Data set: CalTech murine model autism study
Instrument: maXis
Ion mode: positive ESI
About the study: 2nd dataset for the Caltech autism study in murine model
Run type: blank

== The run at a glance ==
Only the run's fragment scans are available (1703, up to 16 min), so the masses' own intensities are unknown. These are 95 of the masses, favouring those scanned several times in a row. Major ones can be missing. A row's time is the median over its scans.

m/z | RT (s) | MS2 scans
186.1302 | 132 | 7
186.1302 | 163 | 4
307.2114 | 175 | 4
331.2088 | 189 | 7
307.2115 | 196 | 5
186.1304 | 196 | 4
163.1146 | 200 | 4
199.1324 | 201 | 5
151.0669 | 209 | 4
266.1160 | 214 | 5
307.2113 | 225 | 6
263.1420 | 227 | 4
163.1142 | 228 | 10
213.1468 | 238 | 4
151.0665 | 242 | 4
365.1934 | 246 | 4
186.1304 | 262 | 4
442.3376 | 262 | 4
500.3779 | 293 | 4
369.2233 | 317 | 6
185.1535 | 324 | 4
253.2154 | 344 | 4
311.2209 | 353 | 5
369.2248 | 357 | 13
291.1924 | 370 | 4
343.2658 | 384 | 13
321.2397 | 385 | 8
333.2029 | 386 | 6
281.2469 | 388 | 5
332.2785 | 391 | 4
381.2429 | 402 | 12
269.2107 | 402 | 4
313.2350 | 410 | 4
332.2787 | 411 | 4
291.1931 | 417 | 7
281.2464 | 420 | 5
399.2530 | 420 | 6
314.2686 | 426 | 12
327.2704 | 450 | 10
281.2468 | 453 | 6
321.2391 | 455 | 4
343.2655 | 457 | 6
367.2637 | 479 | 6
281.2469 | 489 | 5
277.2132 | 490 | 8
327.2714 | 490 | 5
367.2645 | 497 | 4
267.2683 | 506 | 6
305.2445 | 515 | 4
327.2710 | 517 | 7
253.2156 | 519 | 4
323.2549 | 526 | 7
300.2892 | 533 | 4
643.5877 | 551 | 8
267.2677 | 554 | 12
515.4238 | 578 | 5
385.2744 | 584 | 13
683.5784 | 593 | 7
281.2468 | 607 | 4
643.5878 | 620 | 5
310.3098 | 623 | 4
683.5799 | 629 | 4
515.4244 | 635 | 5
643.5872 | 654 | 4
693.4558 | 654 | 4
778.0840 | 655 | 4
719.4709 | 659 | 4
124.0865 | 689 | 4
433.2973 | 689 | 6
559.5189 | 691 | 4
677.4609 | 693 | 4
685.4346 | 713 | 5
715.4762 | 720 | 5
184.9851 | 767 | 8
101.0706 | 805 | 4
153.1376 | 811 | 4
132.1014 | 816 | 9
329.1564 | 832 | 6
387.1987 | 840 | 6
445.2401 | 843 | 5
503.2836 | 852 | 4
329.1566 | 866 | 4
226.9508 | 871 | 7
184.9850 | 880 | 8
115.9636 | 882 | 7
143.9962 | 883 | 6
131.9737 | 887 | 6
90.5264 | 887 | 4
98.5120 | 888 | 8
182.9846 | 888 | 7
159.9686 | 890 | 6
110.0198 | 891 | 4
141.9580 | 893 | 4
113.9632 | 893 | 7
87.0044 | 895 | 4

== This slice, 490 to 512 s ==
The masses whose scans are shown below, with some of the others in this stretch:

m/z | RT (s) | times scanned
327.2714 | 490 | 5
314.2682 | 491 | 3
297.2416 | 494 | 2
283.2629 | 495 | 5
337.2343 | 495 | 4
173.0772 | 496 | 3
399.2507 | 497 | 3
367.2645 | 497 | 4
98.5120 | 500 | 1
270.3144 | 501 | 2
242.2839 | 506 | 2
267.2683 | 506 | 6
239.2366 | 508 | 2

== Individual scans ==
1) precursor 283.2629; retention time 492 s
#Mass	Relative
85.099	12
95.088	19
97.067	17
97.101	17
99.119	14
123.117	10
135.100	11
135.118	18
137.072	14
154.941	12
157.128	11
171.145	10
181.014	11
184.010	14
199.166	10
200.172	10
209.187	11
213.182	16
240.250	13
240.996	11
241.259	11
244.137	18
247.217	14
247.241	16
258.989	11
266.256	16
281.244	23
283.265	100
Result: Ion formula C18H35O2+; adduct and structure open. Much of the strong signal is not assigned to this ion.

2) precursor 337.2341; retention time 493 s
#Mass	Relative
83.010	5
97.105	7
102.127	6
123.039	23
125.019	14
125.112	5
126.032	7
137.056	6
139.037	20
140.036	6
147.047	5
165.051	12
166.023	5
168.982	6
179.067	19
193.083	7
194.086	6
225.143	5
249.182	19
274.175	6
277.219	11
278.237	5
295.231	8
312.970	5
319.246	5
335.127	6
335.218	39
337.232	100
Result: By mass alone: 102.127 C6H16N+. No confident formula. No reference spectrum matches.

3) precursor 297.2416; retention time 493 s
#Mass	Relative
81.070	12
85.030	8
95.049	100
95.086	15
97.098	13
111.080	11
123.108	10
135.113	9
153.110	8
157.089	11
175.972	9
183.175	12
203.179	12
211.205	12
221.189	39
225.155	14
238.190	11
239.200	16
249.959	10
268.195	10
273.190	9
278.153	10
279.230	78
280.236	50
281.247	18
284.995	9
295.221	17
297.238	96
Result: Precursor loses H2O to 279.230. By mass alone: 95.086 C7H11+, 81.070 C6H9+. No confident formula. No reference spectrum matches.

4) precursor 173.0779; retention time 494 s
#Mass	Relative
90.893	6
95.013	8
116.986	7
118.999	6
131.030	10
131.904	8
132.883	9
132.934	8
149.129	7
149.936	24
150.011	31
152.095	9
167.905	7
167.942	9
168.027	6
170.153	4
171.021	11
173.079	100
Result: Precursor loses C3H6 to 131.030. No confident formula. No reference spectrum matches.

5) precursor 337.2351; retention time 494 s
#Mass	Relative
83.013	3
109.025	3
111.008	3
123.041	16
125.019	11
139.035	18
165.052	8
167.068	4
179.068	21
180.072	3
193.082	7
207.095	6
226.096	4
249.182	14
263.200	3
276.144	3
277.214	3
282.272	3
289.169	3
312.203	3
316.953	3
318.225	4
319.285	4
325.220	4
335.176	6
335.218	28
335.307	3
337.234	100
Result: Precursor loses C2H4O2 to 277.214. By mass alone: 111.008 C5H3O3+, 83.013 C4H3O2+. No confident formula. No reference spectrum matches.

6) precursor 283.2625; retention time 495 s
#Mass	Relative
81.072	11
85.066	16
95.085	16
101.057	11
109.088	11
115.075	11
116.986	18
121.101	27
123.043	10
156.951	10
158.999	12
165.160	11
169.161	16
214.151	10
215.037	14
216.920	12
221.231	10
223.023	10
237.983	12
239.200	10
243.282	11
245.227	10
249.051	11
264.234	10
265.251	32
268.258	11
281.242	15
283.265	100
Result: Precursor loses H2O to 265.251. By mass alone: 95.085 C7H11+. No confident formula. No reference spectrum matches.

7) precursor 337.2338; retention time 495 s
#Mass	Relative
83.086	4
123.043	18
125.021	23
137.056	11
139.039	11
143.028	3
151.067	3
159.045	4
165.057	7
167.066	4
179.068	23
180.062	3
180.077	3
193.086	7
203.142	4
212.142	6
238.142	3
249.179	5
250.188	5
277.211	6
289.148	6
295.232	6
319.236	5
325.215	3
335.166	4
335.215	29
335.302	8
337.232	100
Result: Precursor loses C2H4O2 to 277.211. By mass alone: 83.086 C6H11+. No confident formula. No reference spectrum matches.

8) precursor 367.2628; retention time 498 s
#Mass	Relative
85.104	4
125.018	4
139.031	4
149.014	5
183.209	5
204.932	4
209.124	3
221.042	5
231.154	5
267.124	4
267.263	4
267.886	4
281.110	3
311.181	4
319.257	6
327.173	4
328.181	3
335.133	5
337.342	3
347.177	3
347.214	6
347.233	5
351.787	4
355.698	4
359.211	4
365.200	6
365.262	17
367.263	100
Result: Precursor loses CH4S to 319.257. No confident formula. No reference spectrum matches.

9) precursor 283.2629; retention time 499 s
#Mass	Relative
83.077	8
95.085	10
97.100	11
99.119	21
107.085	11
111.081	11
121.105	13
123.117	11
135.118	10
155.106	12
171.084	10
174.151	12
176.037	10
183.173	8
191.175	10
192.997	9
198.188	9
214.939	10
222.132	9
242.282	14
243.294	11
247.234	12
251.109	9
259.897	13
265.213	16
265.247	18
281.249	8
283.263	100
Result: Ion formula probably C18H35O2+.

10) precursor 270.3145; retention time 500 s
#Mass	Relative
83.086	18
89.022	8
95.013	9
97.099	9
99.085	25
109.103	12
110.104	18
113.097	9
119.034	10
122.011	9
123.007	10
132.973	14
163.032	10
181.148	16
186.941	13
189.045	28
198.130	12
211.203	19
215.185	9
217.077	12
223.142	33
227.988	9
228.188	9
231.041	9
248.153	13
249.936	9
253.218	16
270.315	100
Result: Ion formula probably C18H40N+. Much of the strong signal is not assigned to this ion.

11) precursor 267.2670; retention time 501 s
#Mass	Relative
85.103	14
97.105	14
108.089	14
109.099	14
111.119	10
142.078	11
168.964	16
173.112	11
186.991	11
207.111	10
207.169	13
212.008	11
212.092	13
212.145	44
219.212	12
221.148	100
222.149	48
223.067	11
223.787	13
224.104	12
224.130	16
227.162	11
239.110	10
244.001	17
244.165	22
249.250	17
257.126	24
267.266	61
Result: Ion formula probably C18H35O+. A better scan would help confirm this. Much of the strong signal is not assigned to this ion.

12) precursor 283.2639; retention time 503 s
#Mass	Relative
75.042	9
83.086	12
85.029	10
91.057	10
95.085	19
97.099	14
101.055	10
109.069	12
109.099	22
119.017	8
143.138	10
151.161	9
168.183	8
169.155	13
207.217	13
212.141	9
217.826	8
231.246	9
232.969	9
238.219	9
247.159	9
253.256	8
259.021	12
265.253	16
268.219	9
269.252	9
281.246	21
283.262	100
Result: Ion formula probably C18H35O2+.

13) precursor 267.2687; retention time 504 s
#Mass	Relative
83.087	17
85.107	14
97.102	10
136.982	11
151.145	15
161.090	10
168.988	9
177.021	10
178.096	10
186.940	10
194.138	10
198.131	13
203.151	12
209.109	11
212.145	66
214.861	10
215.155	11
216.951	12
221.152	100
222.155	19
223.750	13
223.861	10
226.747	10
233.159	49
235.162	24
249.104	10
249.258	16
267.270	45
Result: Ion formula probably C18H35O+. Much of the strong signal is not assigned to this ion.

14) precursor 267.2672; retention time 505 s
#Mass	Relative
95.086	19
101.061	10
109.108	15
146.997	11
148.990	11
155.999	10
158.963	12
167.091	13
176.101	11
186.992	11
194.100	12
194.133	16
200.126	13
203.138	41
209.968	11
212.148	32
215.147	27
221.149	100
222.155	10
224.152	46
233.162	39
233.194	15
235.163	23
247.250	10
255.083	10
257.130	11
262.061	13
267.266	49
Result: Ion formula probably C18H35O+. A better scan would help confirm this. Much of the strong signal is not assigned to this ion.

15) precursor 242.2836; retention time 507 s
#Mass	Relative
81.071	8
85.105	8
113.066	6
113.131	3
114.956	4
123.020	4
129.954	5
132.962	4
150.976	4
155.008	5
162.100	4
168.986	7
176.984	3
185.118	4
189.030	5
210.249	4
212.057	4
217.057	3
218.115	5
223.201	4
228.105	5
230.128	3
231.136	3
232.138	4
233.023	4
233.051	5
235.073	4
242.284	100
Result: Ion formula probably C16H36N+.

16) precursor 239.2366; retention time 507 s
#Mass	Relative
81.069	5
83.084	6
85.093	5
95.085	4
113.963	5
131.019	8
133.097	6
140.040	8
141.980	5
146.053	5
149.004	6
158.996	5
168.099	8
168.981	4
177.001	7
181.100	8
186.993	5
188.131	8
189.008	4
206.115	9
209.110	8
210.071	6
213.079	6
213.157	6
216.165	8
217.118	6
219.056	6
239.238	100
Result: Ion formula probably C16H31O+. A better scan would help confirm this.

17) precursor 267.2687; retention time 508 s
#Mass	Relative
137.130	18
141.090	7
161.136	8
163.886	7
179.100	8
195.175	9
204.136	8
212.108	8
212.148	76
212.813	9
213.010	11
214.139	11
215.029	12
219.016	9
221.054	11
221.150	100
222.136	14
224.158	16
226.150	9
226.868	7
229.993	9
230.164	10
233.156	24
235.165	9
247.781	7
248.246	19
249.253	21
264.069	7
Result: Ion formula probably C18H35O+. A better scan would help confirm this. Much of the strong signal is not assigned to this ion.

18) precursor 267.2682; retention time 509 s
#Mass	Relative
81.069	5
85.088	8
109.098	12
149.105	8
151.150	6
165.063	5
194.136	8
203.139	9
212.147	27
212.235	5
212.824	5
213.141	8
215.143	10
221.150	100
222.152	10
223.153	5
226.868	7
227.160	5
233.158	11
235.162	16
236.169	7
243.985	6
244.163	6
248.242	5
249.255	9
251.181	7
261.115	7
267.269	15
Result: Ion formula probably C18H35O+. A better scan would help confirm this. Much of the strong signal is not assigned to this ion.

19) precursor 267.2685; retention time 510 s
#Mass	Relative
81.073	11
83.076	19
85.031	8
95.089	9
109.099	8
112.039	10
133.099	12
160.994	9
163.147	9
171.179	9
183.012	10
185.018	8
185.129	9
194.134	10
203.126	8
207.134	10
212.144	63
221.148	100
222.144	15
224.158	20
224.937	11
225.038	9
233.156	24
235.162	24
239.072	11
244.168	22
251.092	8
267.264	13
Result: Ion formula probably C18H35O+. A better scan would help confirm this. Much of the strong signal is not assigned to this ion.

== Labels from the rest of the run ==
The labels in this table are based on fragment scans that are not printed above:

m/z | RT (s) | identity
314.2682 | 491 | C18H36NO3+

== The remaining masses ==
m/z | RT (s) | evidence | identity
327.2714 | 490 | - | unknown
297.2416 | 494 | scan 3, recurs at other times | unknown (perhaps background, or a peak's tail)
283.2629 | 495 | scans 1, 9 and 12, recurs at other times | probably C18H35O2+ (the spectrum may be mixed) (perhaps background, or a peak's tail)
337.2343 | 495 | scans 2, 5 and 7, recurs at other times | unknown (perhaps background, or a peak's tail)
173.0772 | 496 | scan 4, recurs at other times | unknown (perhaps background, or a peak's tail)
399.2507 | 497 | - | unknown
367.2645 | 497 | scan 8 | unknown
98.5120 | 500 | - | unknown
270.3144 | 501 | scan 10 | tentatively C18H40N+ (the spectrum may be mixed)
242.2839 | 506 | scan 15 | tentatively C16H36N+
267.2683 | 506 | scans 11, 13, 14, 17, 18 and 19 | tentatively C18H35O+ (the spectrum may be mixed)
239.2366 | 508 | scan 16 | tentatively C16H31O+